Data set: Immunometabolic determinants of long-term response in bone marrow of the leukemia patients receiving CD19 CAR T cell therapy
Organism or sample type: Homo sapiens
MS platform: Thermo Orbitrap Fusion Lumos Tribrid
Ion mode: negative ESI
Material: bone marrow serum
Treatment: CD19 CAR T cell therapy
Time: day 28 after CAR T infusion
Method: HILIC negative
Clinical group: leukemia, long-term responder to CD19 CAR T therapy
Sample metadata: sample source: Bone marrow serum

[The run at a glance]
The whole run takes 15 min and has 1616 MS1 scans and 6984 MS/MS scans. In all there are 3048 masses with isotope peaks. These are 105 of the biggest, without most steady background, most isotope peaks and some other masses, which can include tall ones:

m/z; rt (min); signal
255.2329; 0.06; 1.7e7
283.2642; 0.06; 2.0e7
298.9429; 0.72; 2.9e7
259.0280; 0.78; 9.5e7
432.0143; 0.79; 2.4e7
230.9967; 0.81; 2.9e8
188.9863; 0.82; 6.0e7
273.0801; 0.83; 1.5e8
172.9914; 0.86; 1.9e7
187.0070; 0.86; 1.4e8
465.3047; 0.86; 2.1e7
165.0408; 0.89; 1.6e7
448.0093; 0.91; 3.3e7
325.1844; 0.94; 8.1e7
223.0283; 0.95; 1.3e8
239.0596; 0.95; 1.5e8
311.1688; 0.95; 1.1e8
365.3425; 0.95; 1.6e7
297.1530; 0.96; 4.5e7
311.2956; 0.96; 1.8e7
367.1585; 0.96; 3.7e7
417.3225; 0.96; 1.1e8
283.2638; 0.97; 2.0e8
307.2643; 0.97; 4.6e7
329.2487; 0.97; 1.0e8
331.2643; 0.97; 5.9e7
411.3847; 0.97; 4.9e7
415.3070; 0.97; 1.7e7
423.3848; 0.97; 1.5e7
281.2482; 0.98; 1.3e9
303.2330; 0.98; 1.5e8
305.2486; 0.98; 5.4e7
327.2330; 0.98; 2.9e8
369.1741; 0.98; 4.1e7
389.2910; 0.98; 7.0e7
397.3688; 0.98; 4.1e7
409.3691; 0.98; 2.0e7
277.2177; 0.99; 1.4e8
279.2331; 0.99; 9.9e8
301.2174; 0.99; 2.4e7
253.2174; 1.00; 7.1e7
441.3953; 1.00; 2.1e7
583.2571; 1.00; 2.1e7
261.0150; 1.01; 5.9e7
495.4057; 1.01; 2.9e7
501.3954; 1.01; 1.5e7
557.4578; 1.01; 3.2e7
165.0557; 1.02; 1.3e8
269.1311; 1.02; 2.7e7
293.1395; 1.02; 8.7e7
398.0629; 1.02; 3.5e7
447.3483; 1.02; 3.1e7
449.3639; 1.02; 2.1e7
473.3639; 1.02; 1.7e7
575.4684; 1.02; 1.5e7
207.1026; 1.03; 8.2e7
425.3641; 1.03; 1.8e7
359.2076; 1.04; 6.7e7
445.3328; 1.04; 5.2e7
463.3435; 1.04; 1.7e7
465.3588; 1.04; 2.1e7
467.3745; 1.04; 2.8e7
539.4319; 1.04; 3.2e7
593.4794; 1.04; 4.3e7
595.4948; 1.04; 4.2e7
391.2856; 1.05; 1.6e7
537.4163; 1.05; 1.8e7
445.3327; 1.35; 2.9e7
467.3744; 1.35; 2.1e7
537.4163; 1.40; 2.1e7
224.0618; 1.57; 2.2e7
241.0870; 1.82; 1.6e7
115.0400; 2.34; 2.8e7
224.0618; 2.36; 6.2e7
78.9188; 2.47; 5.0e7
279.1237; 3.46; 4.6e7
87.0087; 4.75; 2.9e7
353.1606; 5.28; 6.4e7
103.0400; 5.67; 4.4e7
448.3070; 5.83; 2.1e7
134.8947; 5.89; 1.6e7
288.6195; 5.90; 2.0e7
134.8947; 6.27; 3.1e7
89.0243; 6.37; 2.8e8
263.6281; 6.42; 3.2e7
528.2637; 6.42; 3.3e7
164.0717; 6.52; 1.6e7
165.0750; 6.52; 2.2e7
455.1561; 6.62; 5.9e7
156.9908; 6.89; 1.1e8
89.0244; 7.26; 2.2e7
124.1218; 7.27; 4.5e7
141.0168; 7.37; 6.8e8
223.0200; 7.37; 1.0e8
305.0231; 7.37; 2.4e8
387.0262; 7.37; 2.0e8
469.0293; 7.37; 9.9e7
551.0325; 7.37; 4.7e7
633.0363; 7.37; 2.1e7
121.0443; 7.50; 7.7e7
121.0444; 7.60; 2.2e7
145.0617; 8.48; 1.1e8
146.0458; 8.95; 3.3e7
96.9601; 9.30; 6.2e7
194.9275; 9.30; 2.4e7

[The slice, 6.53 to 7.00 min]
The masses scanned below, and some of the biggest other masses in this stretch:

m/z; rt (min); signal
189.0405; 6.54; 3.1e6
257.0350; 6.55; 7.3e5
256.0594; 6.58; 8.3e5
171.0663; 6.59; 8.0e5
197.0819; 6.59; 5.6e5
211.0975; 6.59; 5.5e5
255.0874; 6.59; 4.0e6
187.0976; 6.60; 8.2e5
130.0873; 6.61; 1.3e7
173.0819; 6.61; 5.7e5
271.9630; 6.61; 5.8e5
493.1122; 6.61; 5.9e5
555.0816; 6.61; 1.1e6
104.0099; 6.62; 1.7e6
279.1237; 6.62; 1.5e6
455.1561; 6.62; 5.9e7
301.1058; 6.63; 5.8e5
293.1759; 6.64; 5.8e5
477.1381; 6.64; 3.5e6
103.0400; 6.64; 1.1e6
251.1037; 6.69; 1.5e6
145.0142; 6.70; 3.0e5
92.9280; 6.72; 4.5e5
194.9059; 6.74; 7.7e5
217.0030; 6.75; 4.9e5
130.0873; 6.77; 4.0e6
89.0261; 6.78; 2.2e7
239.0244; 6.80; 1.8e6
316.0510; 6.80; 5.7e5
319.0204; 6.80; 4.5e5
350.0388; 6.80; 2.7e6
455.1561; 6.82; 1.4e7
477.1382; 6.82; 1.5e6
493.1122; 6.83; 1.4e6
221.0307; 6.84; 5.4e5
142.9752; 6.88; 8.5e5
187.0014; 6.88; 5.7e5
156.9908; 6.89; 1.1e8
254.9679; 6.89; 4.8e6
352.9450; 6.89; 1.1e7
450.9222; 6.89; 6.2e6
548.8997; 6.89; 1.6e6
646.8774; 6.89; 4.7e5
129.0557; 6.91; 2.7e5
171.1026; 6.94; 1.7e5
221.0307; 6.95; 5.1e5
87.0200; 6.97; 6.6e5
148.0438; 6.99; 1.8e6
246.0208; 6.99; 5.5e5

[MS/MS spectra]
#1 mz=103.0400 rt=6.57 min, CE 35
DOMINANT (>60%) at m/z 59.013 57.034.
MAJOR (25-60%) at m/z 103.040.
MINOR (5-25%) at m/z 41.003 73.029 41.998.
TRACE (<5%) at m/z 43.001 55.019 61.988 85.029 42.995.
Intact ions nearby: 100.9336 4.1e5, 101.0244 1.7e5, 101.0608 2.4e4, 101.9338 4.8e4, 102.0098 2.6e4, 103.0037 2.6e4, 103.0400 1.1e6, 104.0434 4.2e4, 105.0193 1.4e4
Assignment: The ion is C4H7O3-. (p = 1.00).
Assigned peaks:
  103.040 = C4H7O3- (precursor)
  73.029 = C3H5O2- (loss of CH2O)
  59.013 = C2H3O2- (loss of C2H4O)
  57.034 = C3H5O- (loss of CH2O2)
  41.003 = C2HO- (loss of C2H6O2)

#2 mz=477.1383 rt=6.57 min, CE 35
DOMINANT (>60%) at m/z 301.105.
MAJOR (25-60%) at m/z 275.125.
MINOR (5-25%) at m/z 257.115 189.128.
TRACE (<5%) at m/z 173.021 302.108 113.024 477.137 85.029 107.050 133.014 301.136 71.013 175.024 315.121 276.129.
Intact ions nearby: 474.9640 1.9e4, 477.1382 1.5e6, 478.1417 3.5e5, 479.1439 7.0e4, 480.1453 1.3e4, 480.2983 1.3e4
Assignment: Ion C21H26NaO11-, likely [M+Na-2H]- of C21H28O11; structure open. Another ion of the same compound would help confirm this. (p = 0.91).
Assigned peaks:
  477.137 = C21H26NaO11- (precursor)
  301.105 = C15H18NaO5-
  275.125 = C14H20NaO4-
  257.115 = C14H18NaO3-
  189.128 = C13H17O-

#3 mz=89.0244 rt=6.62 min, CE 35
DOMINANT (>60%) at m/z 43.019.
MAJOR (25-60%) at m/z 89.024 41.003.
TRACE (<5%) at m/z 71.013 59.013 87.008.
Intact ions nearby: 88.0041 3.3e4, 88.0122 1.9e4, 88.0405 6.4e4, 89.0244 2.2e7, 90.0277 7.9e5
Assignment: The ion is C3H5O3-. (p = 1.00).
Assigned peaks:
  89.024 = C3H5O3- (precursor)
  43.019 = C2H3O- (loss of CH2O2)
  41.003 = C2HO- (loss of CH4O2)

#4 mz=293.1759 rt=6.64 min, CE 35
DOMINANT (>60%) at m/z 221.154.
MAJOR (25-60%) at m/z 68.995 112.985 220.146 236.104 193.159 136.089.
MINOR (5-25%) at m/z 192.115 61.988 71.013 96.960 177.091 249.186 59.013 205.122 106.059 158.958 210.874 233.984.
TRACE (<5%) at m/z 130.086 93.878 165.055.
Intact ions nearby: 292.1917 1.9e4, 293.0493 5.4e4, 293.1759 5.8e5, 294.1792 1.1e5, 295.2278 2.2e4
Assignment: The ion is C17H25O4-. (p = 1.00).
Assigned peaks:
  249.186 = C16H25O2- (loss of CO2)
  236.104 = C13H16O4-•
  221.154 = C14H21O2- (loss of C3H4O2)
  220.146 = C14H20O2-•
  205.122 = C13H17O2- (loss of C4H8O2)
  193.159 = C13H21O-
  192.115 = C12H16O2-•
  177.091 = C11H13O2-
  165.055 = C9H9O3-
  136.089 = C9H12O-•
  71.013 = C3H3O2-
  59.013 = C2H3O2-

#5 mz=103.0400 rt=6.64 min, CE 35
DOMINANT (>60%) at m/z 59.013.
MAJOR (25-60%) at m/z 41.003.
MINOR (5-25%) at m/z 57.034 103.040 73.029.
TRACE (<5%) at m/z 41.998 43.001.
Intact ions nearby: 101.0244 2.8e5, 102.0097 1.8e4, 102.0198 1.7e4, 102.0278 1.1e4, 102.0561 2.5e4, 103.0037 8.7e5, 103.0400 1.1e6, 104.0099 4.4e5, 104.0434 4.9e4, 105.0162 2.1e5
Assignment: The ion is C4H7O3-. (p = 1.00).
Assigned peaks:
  103.040 = C4H7O3- (precursor)
  73.029 = C3H5O2- (loss of CH2O)
  59.013 = C2H3O2- (loss of C2H4O)
  57.034 = C3H5O- (loss of CH2O2)
  41.003 = C2HO- (loss of C2H6O2)

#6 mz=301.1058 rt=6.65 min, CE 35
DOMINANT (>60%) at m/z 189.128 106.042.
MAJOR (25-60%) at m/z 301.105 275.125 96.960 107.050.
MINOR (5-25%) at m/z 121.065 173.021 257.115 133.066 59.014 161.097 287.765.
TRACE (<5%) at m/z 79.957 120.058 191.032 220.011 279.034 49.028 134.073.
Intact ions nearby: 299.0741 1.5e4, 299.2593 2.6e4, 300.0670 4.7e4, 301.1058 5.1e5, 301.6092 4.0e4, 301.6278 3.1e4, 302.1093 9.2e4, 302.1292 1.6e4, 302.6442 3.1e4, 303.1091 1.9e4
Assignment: Elutes with scan 2, which has this ion among its fragments, so it may be a piece broken off in the ion source. Without that clue: Ion C15H18NaO5-, likely [M+Na-2H]- of C15H20O5; structure open. Another ion of the same compound would help confirm this. (p = 0.85).
Assigned peaks:
  301.105 = C15H18NaO5- (precursor)
  257.115 = C14H18NaO3- (loss of CO2)
  191.032 = C8H8NaO4-
  189.128 = C13H17O-
  173.021 = C8H6NaO3-
  161.097 = C11H13O-
  133.066 = C9H9O-
  121.065 = C8H9O-
  107.050 = C7H7O-
  106.042 = C7H6O-•
  59.014 = C2H3O2-

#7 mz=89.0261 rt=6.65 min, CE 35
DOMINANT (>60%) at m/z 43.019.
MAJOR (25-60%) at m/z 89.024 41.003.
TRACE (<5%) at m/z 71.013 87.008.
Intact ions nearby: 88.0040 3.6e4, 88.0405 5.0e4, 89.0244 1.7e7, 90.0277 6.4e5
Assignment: The ion is C3H5O3-. (p = 0.92).
Assigned peaks:
  89.024 = C3H5O3- (precursor)
  43.019 = C2H3O- (loss of CH2O2)
  41.003 = C2HO- (loss of CH4O2)

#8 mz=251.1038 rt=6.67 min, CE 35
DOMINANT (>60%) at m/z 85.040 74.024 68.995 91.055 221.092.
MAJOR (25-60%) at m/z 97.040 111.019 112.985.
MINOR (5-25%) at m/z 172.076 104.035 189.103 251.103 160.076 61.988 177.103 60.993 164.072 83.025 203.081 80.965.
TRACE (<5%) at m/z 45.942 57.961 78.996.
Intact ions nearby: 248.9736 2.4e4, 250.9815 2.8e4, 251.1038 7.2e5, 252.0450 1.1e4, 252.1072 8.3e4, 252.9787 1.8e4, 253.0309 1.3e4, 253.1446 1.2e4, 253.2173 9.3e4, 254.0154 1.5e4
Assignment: The ion is C12H15N2O4-. (p = 1.00). Class: Carboxylic acids and derivatives.
Assigned peaks:
  251.103 = C12H15N2O4- (precursor)
  221.092 = C11H13N2O3- (loss of CH2O)
  203.081 = C11H11N2O2- (loss of CH4O2)
  189.103 = C11H13N2O- (loss of CH2O3)
  177.103 = C10H13N2O- (loss of C2H2O3)
  172.076 = C11H10NO- (loss of CH5NO3)
  164.072 = C9H10NO2- (loss of C3H5NO2)
  160.076 = C10H10NO- (loss of C2H5NO3)
  111.019 = C4H3N2O2-
  104.035 = C3H6NO3-
  97.040 = C4H5N2O-
  91.055 = C7H7-
  85.040 = C3H5N2O-
  83.025 = C3H3N2O-
  74.024 = C2H4NO2-
  60.993 = CHO3-

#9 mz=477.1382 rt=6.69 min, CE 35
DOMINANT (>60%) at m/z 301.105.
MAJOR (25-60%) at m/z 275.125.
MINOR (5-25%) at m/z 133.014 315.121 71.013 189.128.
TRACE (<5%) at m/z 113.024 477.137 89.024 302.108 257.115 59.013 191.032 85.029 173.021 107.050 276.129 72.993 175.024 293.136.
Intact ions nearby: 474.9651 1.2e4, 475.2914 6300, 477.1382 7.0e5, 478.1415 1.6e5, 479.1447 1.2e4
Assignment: Ion C21H26NaO11-, likely [M+Na-2H]- of C21H28O11; structure open. Another ion of the same compound would help confirm this. (p = 0.91).
Assigned peaks:
  477.137 = C21H26NaO11- (precursor)
  315.121 = C16H20NaO5-
  301.105 = C15H18NaO5-
  275.125 = C14H20NaO4-
  189.128 = C13H17O-
  133.014 = C4H5O5-
  113.024 = C5H5O3-
  71.013 = C3H3O2-

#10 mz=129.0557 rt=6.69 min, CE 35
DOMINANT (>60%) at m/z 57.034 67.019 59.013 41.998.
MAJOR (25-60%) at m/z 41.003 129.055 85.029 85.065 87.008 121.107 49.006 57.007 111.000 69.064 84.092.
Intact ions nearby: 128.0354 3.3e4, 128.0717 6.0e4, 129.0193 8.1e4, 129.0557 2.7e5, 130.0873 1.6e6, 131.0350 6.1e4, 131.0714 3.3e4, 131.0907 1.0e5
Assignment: The ion is C6H9O3-. (p = 1.00).
Assigned peaks:
  129.055 = C6H9O3- (precursor)
  87.008 = C3H3O3- (loss of C3H6)
  85.065 = C5H9O- (loss of CO2)
  85.029 = C4H5O2- (loss of C2H4O)
  67.019 = C4H3O- (loss of C2H6O2)
  59.013 = C2H3O2- (loss of C4H6O)
  57.034 = C3H5O- (loss of C3H4O2)
  41.003 = C2HO- (loss of C4H8O2)

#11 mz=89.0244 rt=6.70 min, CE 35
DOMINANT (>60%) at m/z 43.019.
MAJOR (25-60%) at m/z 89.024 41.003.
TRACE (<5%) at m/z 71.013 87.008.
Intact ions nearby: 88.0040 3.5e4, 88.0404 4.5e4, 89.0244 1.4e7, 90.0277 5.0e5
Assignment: The ion is C3H5O3-. (p = 1.00).
Assigned peaks:
  89.024 = C3H5O3- (precursor)
  43.019 = C2H3O- (loss of CH2O2)
  41.003 = C2HO- (loss of CH4O2)

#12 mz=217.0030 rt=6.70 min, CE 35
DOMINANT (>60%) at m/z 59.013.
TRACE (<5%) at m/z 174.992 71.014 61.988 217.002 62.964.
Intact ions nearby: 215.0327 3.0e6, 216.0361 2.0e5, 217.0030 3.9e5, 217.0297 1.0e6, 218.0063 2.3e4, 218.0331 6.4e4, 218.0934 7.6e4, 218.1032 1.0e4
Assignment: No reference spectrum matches. Tentative formulas, best first: C4H11O6P2-, score 0.14. By mass alone: 59.013 C2H3O2-. The spectrum may be mixed.

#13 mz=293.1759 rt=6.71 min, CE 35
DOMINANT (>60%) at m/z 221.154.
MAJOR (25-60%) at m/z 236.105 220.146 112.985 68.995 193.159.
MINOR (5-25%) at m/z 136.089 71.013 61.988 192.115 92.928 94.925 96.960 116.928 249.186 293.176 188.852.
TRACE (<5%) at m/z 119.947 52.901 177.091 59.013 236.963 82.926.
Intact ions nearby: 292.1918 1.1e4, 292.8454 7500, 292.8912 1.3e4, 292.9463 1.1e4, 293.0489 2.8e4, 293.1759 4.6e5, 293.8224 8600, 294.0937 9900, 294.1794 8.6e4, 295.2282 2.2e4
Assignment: The ion is C17H25O4-. (p = 1.00).
Assigned peaks:
  293.176 = C17H25O4- (precursor)
  249.186 = C16H25O2- (loss of CO2)
  236.105 = C13H16O4-•
  221.154 = C14H21O2- (loss of C3H4O2)
  220.146 = C14H20O2-•
  193.159 = C13H21O-
  192.115 = C12H16O2-•
  177.091 = C11H13O2-
  136.089 = C9H12O-•
  71.013 = C3H3O2-
  59.013 = C2H3O2-

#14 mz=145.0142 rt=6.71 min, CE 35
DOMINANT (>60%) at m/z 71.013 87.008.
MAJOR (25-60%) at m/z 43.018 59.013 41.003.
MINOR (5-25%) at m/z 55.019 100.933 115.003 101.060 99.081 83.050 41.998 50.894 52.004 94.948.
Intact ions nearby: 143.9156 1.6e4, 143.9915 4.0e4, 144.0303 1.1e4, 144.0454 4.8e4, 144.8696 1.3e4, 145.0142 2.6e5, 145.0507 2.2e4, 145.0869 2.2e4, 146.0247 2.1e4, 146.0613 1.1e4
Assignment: The ion is C5H5O5-. (p = 1.00).
Assigned peaks:
  115.003 = C4H3O4- (loss of CH2O)
  87.008 = C3H3O3- (loss of C2H2O2)
  71.013 = C3H3O2- (loss of C2H2O3)
  59.013 = C2H3O2- (loss of C3H2O3)
  55.019 = C3H3O- (loss of C2H2O4)
  43.018 = C2H3O-
  41.003 = C2HO-

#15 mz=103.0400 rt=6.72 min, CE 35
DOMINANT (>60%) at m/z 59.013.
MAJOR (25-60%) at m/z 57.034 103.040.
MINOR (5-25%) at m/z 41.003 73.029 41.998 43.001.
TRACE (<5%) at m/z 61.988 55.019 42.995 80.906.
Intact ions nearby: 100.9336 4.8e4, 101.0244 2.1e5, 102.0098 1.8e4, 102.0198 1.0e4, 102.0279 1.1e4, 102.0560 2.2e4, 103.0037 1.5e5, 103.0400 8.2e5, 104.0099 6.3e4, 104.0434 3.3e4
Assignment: The ion is C4H7O3-. (p = 1.00).
Assigned peaks:
  103.040 = C4H7O3- (precursor)
  73.029 = C3H5O2- (loss of CH2O)
  59.013 = C2H3O2- (loss of C2H4O)
  57.034 = C3H5O- (loss of CH2O2)
  41.003 = C2HO- (loss of C2H6O2)

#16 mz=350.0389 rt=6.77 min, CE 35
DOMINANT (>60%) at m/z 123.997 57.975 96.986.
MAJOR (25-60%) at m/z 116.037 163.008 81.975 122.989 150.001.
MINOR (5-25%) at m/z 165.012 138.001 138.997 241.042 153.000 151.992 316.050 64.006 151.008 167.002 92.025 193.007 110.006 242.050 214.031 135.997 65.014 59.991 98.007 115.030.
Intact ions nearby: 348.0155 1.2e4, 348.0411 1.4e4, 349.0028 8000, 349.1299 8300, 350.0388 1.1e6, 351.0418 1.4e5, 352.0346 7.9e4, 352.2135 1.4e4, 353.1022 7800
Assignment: Ion C13H12N5O3S2-, likely [M-H]- of C13H13N5O3S2; structure open. (p = 0.79).
Assigned peaks:
  316.050 = C13H10N5O3S- (loss of H2S)
  242.050 = C11H8N5S-
  241.042 = C11H7N5S-•
  193.007 = C8H5N2O2S-
  167.002 = C5H3N4OS-
  165.012 = C7H5N2OS-
  153.000 = C5H3N3OS-•
  151.008 = C5H3N4S-
  150.001 = C7H4NOS-
  138.997 = C5H3N2OS-
  138.001 = C6H4NOS-
  123.997 = C4H2N3S-
  122.989 = C4HN3S-•
  116.037 = C7H4N2-•
  110.006 = C5H4NS-
  98.007 = C4H4NS-
  96.986 = C3HN2S-
  92.025 = C4H2N3-
  81.975 = C3NS-
  65.014 = C3HN2-
  64.006 = C3N2-•
  59.991 = CH2NS-
  57.975 = CNS-

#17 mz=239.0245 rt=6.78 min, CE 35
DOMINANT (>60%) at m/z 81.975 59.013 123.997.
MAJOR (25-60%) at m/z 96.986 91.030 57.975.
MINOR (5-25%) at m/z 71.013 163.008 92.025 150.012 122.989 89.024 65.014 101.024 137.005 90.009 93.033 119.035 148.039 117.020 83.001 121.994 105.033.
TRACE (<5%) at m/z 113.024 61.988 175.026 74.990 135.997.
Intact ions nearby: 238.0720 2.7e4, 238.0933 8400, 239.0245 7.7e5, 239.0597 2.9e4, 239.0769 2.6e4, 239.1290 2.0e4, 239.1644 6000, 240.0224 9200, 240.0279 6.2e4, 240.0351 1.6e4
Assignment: The ion is C8H7N4O3S-. (p = 0.99).
Assigned peaks:
  150.012 = C6H4N3S- (loss of C2H3NO3)
  123.997 = C4H2N3S-
  122.989 = C4HN3S-•
  119.035 = C5H3N4-
  101.024 = C4H5O3-
  96.986 = C3HN2S-
  92.025 = C4H2N3-
  91.030 = C5H3N2-
  90.009 = C4N3-
  81.975 = C3NS-
  71.013 = C3H3O2-
  65.014 = C3HN2-
  59.013 = C2H3O2-
  57.975 = CNS-

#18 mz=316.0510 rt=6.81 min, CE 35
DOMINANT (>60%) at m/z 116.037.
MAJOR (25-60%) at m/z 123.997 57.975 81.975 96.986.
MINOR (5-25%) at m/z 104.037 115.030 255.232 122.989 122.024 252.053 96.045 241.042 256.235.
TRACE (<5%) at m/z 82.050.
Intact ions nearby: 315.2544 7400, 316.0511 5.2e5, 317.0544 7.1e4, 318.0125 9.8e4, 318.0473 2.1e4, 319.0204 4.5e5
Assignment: Elutes with scan 16, whose fragments include this mass, so it may be a piece broken off in the ion source. Without that clue: The ion is best explained as C13H10N5O3S-.
Assigned peaks:
  123.997 = C4H2N3S-
  122.024 = C6H4NO2-
  116.037 = C7H4N2-•
  104.037 = C6H4N2-•
  96.986 = C3HN2S-
  96.045 = C5H6NO-
  81.975 = C3NS-
  57.975 = CNS-

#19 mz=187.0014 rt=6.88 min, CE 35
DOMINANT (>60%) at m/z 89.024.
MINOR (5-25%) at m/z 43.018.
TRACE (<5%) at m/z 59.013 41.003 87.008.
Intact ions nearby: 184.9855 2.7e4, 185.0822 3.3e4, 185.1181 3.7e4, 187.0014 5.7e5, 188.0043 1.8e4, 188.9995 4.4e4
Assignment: Level 4: C3H9O7P | [M-H]-.
Assigned peaks:
  89.024 = C3H5O3- (loss of H3PO4)
  59.013 = C2H3O2-
  43.018 = C2H3O-
  41.003 = C2HO-

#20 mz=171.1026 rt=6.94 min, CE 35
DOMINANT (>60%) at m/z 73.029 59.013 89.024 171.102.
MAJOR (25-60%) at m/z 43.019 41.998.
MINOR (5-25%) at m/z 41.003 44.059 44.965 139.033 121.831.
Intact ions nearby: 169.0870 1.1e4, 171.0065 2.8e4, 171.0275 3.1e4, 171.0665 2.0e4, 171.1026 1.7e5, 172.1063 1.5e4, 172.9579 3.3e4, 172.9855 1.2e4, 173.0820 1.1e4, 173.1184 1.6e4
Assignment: Ion C9H15O3-, likely [M-H]- of C9H16O3; structure open. (p = 0.99).
Chance of each structure for C9H16O3 [M-H]-:
  3-Hexenyl lactate, CCC=CCCOC(=O)C(C)O, p=39%
  5-methyl-2-pentyl-1,3-dioxolan-4-one, CCCCCC1OC(=O)C(C)O1, p=3%
  other, p=58%
Assigned peaks:
  171.102 = C9H15O3- (precursor)
  89.024 = C3H5O3- (loss of C6H10)
  73.029 = C3H5O2- (loss of C6H10O)
  59.013 = C2H3O2-
  43.019 = C2H3O-
  41.003 = C2HO-

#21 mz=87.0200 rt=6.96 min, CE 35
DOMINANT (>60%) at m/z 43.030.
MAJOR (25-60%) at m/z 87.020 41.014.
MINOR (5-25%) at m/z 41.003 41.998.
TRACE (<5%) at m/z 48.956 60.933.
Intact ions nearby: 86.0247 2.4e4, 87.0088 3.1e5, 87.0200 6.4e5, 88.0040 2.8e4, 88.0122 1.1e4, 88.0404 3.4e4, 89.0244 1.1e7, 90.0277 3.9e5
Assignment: The ion is C2H3N2O2-. (p = 0.99).
Assigned peaks:
  87.020 = C2H3N2O2- (precursor)
  41.998 = CNO- (loss of CH3NO)

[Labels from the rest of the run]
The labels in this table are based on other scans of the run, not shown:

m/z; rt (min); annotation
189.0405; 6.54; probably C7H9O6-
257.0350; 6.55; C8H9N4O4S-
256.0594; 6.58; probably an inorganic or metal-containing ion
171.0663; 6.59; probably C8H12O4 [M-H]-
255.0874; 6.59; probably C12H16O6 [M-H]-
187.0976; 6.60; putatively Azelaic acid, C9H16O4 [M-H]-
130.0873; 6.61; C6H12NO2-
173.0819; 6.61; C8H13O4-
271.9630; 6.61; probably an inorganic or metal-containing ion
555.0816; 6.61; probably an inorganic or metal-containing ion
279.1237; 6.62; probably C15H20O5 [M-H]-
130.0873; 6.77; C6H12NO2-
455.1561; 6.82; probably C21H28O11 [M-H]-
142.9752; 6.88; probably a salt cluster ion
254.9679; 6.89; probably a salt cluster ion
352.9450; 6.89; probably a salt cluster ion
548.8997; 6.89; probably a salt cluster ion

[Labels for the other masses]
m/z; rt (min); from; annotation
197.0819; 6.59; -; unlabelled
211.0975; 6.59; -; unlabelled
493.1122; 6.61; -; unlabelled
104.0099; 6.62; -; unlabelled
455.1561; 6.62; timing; probably [M-H]- of the molecule that gives 477.1381 (C21H28O11)
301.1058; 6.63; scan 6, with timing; C15H18NaO5-, probably an in-source fragment of the molecule that gives 477.1381 (C21H28O11)
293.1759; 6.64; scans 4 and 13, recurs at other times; C17H25O4- (perhaps background, or a peak's tail)
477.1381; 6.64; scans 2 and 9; probably C21H28O11 [M+Na-2H]-
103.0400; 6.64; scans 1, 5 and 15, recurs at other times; C4H7O3- (perhaps background, or a peak's tail)
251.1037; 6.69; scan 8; C12H15N2O4-
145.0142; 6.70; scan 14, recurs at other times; C5H5O5- (perhaps background, or a peak's tail)
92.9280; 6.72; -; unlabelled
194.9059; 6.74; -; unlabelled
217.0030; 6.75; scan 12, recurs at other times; unlabelled (perhaps background, or a peak's tail)
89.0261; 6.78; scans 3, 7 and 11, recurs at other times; C3H5O3- (perhaps background, or a peak's tail)
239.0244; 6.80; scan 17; C8H7N4O3S-
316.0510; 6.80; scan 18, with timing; C13H10N5O3S-, probably an in-source fragment of the molecule that gives 350.0388 (C13H13N5O3S2)
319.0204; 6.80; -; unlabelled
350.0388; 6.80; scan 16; probably C13H13N5O3S2 [M-H]-
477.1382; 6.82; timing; probably [M+Na-2H]- of the molecule that gives 455.1561 (C21H28O11)
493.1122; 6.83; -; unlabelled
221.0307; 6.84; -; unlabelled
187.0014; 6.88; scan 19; probably C3H9O7P [M-H]-
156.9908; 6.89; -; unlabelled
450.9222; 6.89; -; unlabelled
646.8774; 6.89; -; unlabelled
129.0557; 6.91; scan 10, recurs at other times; C6H9O3- (perhaps background, or a peak's tail)
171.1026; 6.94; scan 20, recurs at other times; probably C9H16O3 [M-H]- (perhaps background, or a peak's tail)
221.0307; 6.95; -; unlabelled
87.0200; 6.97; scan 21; C2H3N2O2-
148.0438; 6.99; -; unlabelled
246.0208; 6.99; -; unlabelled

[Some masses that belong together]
- At 6.64 min, 3 masses probably come from one molecule, C21H28O11: 477.1381 [M+Na-2H]-, 455.1561 [M-H]- and 301.1058 fragment.
- At 6.80 min, 2 masses probably come from one molecule, C13H13N5O3S2: 350.0388 [M-H]- and 316.0510 fragment.
- At 6.82 min, 2 masses probably come from one molecule, C21H28O11: 455.1561 [M-H]- and 477.1382 [M+Na-2H]-.